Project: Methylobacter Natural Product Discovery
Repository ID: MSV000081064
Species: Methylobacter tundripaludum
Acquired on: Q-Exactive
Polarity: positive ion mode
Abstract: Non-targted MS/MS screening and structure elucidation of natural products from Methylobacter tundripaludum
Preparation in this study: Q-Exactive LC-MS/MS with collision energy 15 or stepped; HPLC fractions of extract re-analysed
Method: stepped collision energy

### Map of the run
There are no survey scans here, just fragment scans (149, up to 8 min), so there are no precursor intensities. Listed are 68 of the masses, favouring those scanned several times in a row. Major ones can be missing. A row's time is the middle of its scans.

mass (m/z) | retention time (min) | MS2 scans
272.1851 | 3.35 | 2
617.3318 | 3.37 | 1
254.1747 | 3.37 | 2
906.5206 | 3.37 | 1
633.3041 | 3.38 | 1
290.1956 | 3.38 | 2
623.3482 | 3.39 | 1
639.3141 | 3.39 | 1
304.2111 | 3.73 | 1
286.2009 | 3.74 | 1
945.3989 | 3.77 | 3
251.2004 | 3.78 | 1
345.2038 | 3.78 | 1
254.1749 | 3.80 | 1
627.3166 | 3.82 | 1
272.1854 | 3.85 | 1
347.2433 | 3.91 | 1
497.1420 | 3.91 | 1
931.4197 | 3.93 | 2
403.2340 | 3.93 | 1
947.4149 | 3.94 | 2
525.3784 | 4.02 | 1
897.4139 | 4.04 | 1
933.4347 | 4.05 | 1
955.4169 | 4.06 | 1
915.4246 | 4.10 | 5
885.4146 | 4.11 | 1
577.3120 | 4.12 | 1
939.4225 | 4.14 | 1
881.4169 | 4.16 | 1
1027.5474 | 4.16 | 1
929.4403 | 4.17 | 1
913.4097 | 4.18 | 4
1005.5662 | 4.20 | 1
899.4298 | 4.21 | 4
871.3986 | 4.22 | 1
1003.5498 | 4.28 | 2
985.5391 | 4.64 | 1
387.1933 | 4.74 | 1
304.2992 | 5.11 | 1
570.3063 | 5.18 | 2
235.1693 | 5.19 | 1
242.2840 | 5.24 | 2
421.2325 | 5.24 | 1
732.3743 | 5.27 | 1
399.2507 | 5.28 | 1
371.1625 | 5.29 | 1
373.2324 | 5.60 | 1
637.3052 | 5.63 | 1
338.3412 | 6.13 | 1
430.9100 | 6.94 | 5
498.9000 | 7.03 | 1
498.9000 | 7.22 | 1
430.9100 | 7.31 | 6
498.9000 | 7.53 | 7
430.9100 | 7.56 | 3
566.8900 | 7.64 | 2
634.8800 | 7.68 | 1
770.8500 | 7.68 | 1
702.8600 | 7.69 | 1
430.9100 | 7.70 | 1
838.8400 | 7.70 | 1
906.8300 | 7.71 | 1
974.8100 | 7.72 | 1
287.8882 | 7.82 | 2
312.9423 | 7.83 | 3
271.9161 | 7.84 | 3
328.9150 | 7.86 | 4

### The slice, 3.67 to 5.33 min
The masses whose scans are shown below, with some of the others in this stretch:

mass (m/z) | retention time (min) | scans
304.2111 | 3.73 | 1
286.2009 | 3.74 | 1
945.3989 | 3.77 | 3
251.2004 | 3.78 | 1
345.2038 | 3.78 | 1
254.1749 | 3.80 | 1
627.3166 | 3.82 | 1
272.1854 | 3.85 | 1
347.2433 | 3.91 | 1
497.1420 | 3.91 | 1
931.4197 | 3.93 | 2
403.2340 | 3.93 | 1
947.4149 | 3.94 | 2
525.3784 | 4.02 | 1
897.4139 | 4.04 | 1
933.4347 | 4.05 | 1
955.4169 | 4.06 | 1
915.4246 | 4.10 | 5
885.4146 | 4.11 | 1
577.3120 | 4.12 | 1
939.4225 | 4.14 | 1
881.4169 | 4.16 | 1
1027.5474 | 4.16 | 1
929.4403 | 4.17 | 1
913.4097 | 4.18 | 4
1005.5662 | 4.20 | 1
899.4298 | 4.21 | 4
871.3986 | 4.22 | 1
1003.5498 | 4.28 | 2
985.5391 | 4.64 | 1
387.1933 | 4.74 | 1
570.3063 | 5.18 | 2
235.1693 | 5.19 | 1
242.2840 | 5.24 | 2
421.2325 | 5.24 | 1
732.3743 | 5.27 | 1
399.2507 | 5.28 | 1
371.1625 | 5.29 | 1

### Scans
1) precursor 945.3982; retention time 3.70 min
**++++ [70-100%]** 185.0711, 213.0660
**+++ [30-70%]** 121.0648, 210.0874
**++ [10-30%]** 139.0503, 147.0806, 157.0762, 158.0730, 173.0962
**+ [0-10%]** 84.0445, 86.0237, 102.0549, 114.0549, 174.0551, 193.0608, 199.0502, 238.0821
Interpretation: Small ions: 157.0762 C10H9N2+, 139.0503 C6H7N2O2+, 121.0648 C8H9O+, 102.0549 C4H8NO2+, 86.0237 C3H4NO2+.

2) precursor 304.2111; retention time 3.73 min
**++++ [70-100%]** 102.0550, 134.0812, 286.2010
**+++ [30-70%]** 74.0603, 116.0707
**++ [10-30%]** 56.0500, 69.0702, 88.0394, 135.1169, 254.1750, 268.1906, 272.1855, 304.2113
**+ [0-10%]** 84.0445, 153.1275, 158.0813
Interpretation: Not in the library, but it fragments like 3-hydroxypentanoyl homoserine (CCC(O)CC(=O)NC(CCO)C(=O)O) offset by +84.0939 = +C6H12. 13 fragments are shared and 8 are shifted. That gives C15H29NO5 ([M+H]+).
Fragment ions: 56.0500 C3H6N+ | 74.0603 C3H8NO+ | 84.0445 C4H6NO+ | 88.0394 C3H6NO2+ | 102.0550 C4H8NO2+ | 116.0707 C5H10NO2+ | 134.0812 C5H12NO3+ | 153.1275 C10H17O+ | 158.0813 C7H12NO3+ | 254.1750 C14H24NO3+ | 268.1906 C15H26NO3+ | 272.1855 C14H26NO4+ | 286.2010 C15H28NO4+ | 304.2113 precursor

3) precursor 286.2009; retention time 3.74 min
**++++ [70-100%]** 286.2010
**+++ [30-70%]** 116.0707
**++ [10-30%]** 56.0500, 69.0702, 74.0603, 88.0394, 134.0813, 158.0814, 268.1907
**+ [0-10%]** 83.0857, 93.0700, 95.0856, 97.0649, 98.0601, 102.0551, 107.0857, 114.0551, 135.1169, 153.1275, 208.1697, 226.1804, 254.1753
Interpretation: Comes out with scan 2, and the two masses fit one molecule, C15H29NO5, as [M+H]+ there and [M+H-H2O]+ here. So this ion is probably C15H28NO4+.
Fragment ions: 56.0500 C3H6N+ | 69.0702 C5H9+ | 74.0603 C3H8NO+ | 83.0857 C6H11+ | 88.0394 C3H6NO2+ | 93.0700 C7H9+ | 95.0856 C7H11+ | 97.0649 C6H9O+ | 98.0601 C5H8NO+ | 102.0551 C4H8NO2+ | 107.0857 C8H11+ | 116.0707 C5H10NO2+ | 135.1169 C10H15+ | 153.1275 C10H17O+ | 254.1753 C14H24NO3+ | 268.1907 C15H26NO3+ | 286.2010 precursor

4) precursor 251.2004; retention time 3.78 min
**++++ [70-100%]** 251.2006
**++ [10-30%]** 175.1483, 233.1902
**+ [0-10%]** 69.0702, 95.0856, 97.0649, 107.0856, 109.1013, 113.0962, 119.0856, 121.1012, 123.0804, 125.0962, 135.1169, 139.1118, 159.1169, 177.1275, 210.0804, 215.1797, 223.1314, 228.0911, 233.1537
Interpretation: Ion C16H27O2+, likely [M+H]+ of C16H26O2; structure open.
Fragment ions: 69.0702 C5H9+ | 95.0856 C7H11+ | 97.0649 C6H9O+ | 107.0856 C8H11+ | 109.1013 C8H13+ | 113.0962 C7H13O+ | 119.0856 C9H11+ | 121.1012 C9H13+ | 123.0804 C8H11O+ | 125.0962 C8H13O+ | 135.1169 C10H15+ | 139.1118 C9H15O+ | 175.1483 C13H19+ | 177.1275 C12H17O+ | 215.1797 C16H23+ | 233.1902 C16H25O+ | 251.2006 precursor

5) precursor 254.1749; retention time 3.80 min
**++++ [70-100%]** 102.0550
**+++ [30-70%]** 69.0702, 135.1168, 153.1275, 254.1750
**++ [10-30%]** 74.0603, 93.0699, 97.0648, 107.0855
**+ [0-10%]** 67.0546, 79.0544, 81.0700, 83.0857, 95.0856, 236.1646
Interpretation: Tentatively the lipid FA 10:1 amide of homoserine lactone (C14H23NO3, [M+H]+).
Fragment ions: 67.0546 C5H7+ | 69.0702 C5H9+ | 74.0603 C3H8NO+ | 79.0544 C6H7+ | 81.0700 C6H9+ | 83.0857 C6H11+ | 93.0699 C7H9+ | 95.0856 C7H11+ | 97.0648 C6H9O+ | 102.0550 C4H8NO2+ | 107.0855 C8H11+ | 135.1168 C10H15+ | 153.1275 C10H17O+ | 236.1646 C14H22NO2+ | 254.1750 precursor

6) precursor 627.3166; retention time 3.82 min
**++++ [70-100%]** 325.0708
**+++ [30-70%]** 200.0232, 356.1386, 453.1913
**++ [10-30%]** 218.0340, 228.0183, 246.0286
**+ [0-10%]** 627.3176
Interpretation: No annotation.

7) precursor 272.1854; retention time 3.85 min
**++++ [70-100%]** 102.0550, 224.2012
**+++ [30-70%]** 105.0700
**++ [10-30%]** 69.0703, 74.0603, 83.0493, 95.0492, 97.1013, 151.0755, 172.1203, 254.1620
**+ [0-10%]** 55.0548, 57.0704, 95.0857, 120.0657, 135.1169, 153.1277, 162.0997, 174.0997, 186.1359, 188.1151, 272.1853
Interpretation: Ion C14H26NO4+, likely [M+H]+ of C14H25NO4; structure open.
Fragment ions: 55.0548 C4H7+ | 57.0704 C4H9+ | 69.0703 C5H9+ | 74.0603 C3H8NO+ | 83.0493 C5H7O+ | 95.0492 C6H7O+ | 95.0857 C7H11+ | 97.1013 C7H13+ | 102.0550 C4H8NO2+ | 105.0700 C8H9+ | 120.0657 C4H10NO3+ | 135.1169 C10H15+ | 153.1277 C10H17O+ | 272.1853 precursor

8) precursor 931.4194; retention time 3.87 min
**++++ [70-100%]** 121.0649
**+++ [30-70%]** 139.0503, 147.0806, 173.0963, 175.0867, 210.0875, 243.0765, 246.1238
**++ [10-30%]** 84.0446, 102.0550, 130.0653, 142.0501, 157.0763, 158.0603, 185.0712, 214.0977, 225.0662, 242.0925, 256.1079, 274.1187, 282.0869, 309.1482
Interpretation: Tentative composition C46H59N8O13+.
Fragment ions: 84.0446 C4H6NO+ | 102.0550 C4H8NO2+ | 121.0649 C8H9O+ | 130.0653 C9H8N+ | 139.0503 C6H7N2O2+ | 142.0501 C6H8NO3+ | 147.0806 C10H11O+ | 157.0763 C10H9N2+ | 158.0603 C10H8NO+ | 173.0963 C12H13O+ | 175.0867 C10H11N2O+ | 185.0712 C11H9N2O+ | 210.0875 C9H12N3O3+ | 214.0977 C12H12N3O+ | 225.0662 C13H9N2O2+ | 242.0925 C13H12N3O2+ | 243.0765 C13H11N2O3+ | 246.1238 C13H16N3O2+ | 256.1079 C14H14N3O2+ | 274.1187 C14H16N3O3+ | 282.0869 C15H12N3O3+ | 309.1482 C20H21O3+

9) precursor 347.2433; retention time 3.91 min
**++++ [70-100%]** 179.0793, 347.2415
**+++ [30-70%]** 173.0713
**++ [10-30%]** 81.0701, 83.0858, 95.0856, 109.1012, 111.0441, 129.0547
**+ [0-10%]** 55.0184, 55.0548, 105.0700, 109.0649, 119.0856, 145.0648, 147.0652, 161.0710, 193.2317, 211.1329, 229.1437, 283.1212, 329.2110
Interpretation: Small ions: 129.0547 C6H9O3+, 119.0856 C9H11+, 111.0441 C6H7O2+, 109.1012 C8H13+, 109.0649 C7H9O+, 105.0700 C8H9+, 95.0856 C7H11+, 83.0858 C6H11+, 81.0701 C6H9+, 55.0548 C4H7+, 55.0184 C3H3O+.

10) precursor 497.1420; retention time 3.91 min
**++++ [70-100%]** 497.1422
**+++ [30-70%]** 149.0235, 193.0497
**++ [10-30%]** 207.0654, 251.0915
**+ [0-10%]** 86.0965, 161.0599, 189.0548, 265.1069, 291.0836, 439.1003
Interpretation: Ion C24H26NaO10+, likely [M+Na]+ of C24H26O10; structure open.
Fragment ions: 149.0235 C8H5O3+ | 161.0599 C10H9O2+ | 189.0548 C11H9O3+ | 193.0497 C10H9O4+ | 207.0654 C11H11O4+ | 251.0915 C13H15O5+ | 265.1069 C14H17O5+ | 291.0836 C13H16NaO6+ | 497.1422 precursor

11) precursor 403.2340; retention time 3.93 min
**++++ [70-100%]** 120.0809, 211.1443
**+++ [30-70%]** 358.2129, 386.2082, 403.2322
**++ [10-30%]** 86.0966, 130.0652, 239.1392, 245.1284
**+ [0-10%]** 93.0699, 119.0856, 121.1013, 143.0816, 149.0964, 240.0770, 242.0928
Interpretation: Tentative composition C21H31N4O4+.
Fragment ions: 86.0966 C5H12N+ | 93.0699 C7H9+ | 119.0856 C9H11+ | 120.0809 C8H10N+ | 121.1013 C9H13+ | 130.0652 C9H8N+ | 143.0816 C6H11N2O2+ | 149.0964 C10H13O+ | 211.1443 C11H19N2O2+ | 239.1392 C12H19N2O3+ | 242.0928 C13H12N3O2+ | 245.1284 C14H17N2O2+ | 358.2129 C20H28N3O3+ | 386.2082 C21H28N3O4+ | 403.2322 precursor

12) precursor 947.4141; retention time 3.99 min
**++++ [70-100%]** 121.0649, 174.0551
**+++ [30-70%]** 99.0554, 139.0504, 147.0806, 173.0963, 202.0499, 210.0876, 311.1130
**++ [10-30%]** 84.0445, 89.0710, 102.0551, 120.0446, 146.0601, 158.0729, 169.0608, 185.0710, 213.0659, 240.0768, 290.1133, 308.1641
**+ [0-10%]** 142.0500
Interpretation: Tentative composition C46H59N8O14+. A better scan would help confirm this.
Fragment ions: 84.0445 C4H6NO+ | 89.0710 C3H9N2O+ | 99.0554 C4H7N2O+ | 102.0551 C4H8NO2+ | 120.0446 C7H6NO+ | 121.0649 C8H9O+ | 139.0504 C6H7N2O2+ | 142.0500 C6H8NO3+ | 146.0601 C9H8NO+ | 147.0806 C10H11O+ | 158.0729 C11H10O+• | 169.0608 C7H9N2O3+ | 173.0963 C12H13O+ | 174.0551 C10H8NO2+ | 185.0710 C11H9N2O+ | 202.0499 C11H8NO3+ | 210.0876 C9H12N3O3+ | 213.0659 C12H9N2O2+ | 240.0768 C13H10N3O2+ | 290.1133 C14H16N3O4+ | 308.1641 C20H22NO2+

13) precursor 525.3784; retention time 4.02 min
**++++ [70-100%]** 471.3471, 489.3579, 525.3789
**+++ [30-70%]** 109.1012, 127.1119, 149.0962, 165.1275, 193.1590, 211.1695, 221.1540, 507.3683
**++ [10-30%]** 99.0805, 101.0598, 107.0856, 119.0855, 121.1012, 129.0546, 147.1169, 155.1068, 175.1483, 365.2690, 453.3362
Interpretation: Ion C30H53O7+, likely [M+H]+ of C30H52O7; structure open.
Fragment ions: 99.0805 C6H11O+ | 101.0598 C5H9O2+ | 107.0856 C8H11+ | 109.1012 C8H13+ | 119.0855 C9H11+ | 121.1012 C9H13+ | 127.1119 C8H15O+ | 129.0546 C6H9O3+ | 147.1169 C11H15+ | 149.0962 C10H13O+ | 155.1068 C9H15O2+ | 165.1275 C11H17O+ | 175.1483 C13H19+ | 193.1590 C13H21O+ | 211.1695 C13H23O2+ | 221.1540 C14H21O2+ | 365.2690 C22H37O4+ | 453.3362 C30H45O3+ | 471.3471 C30H47O4+ | 489.3579 C30H49O5+ | 507.3683 C30H51O6+ | 525.3789 precursor

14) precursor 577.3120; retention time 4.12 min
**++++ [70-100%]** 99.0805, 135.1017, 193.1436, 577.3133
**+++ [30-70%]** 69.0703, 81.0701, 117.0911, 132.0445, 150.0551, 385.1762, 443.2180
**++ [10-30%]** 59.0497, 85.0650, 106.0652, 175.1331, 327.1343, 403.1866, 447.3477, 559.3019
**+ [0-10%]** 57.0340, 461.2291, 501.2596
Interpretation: Neutral losses: H2O to 559.3019. Formula candidates: C30H45N2O9+, score 0.60. The first would be C30H44N2O9 as [M+H]+. Under C30H45N2O9+: assigned product ions: 559.3019 C30H43N2O8+, 501.2596 C27H37N2O7+, 461.2291 C24H33N2O7+, 443.2180 C24H31N2O6+, 403.1866 C21H27N2O6+, 385.1762 C21H25N2O5+, 327.1343 C18H19N2O4+, 193.1436 C9H21O4+, 175.1331 C9H19O3+, 150.0551 C8H8NO2+, 135.1017 C6H15O3+, 132.0445 C8H6NO+, 117.0911 C6H13O2+, 106.0652 C7H8N+, 99.0805 C6H11O+, 85.0650 C5H9O+, 81.0701 C6H9+, 69.0703 C5H9+, 59.0497 C3H7O+, 57.0340 C3H5O+.

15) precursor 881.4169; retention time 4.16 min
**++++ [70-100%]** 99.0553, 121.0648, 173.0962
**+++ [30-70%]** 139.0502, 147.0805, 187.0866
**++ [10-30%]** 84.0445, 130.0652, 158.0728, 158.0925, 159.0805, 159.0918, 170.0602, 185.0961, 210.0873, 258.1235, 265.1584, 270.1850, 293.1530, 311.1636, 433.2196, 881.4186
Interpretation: Small ions: 159.0918 C10H11N2+, 139.0502 C6H7N2O2+, 130.0652 C9H8N+, 121.0648 C8H9O+, 99.0553 C4H7N2O+, 84.0445 C4H6NO+. Possible markers: 159.0918 (tryptophan immonium), 130.0652 (indole methylene), 84.0445 (glutamate or glutamine fragment).

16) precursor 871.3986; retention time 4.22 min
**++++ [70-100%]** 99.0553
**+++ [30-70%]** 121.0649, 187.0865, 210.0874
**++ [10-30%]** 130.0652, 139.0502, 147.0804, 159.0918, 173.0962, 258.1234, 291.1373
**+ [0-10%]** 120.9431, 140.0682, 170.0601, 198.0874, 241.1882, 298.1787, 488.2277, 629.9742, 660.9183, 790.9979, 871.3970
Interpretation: Ion C44H55N8O11+, likely [M+H]+ of C44H54N8O11; structure open. A better scan would help confirm this.
Fragment ions: 99.0553 C4H7N2O+ | 121.0649 C8H9O+ | 130.0652 C9H8N+ | 139.0502 C6H7N2O2+ | 147.0804 C10H11O+ | 159.0918 C10H11N2+ | 170.0601 C11H8NO+ | 173.0962 C12H13O+ | 187.0865 C11H11N2O+ | 198.0874 C8H12N3O3+ | 210.0874 C9H12N3O3+ | 241.1882 C9H21N8+ | 258.1234 C14H16N3O2+ | 871.3970 precursor

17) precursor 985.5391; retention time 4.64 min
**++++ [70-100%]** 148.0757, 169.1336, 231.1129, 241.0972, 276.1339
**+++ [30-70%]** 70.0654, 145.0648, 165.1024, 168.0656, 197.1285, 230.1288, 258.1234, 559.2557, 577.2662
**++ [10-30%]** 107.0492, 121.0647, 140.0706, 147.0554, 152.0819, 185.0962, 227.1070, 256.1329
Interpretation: Small ions: 168.0656 C8H10NO3+, 165.1024 C9H13N2O+, 152.0819 C7H10N3O+, 140.0706 C7H10NO2+, 107.0492 C7H7O+, 70.0654 C4H8N+. Possible markers: 70.0654 (proline immonium).

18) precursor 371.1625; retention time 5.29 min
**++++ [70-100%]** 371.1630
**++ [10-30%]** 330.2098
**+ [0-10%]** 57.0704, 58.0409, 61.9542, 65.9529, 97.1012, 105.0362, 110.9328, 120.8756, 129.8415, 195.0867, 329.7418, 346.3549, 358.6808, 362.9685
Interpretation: Small ions: 97.1012 C7H13+, 57.0704 C4H9+.

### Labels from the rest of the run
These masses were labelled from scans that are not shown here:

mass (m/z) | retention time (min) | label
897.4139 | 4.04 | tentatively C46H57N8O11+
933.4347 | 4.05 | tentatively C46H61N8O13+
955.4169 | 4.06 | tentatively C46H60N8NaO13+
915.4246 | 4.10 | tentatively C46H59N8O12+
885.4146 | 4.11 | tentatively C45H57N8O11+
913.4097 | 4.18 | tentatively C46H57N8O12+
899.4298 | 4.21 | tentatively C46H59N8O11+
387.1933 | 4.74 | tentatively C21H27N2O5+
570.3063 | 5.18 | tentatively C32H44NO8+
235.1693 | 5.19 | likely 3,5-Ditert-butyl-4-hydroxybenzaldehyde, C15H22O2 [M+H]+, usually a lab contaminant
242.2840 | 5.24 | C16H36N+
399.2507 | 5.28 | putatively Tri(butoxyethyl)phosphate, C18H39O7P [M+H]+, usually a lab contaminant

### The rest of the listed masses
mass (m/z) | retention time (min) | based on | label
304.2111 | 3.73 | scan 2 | probably C15H29NO5 [M+H]+
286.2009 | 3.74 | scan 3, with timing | probably [M+H-H2O]+ of the molecule that gives 304.2111 (C15H29NO5)
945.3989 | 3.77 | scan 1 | unknown
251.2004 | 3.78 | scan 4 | probably C16H26O2 [M+H]+
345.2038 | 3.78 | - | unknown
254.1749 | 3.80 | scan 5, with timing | tentatively FA 10:1 amide of homoserine lactone, C14H23NO3 [M+H]+, though it may just be [M+H-H2O]+ of the molecule that gives 272.1854 (C14H25NO4)
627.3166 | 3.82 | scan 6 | unknown
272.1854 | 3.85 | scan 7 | probably C14H25NO4 [M+H]+
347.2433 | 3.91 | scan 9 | unknown
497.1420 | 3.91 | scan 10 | probably C24H26O10 [M+Na]+
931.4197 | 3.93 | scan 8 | tentatively C46H59N8O13+
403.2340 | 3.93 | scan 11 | tentatively C21H31N4O4+
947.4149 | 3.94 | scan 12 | tentatively C46H59N8O14+
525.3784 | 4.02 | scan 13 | probably C30H52O7 [M+H]+
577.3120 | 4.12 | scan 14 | unknown
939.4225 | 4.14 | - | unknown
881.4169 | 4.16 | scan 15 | unknown
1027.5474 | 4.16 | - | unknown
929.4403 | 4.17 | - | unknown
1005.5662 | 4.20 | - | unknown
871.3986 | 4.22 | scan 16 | probably C44H54N8O11 [M+H]+
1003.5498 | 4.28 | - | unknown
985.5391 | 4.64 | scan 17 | unknown
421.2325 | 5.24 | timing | probably [M+Na]+ of the molecule that gives 399.2507 (putatively Tri(butoxyethyl)phosphate), usually a lab contaminant
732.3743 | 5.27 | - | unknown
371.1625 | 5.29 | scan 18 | unknown

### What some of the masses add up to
- At 3.73 min, 2 masses probably come from one molecule, C15H29NO5: 304.2111 [M+H]+ and 286.2009 [M+H-H2O]+.
- At 5.28 min, 2 masses probably come from one molecule, putatively Tri(butoxyethyl)phosphate (C18H39O7P), usually a lab contaminant: 399.2507 [M+H]+ and 421.2325 [M+Na]+.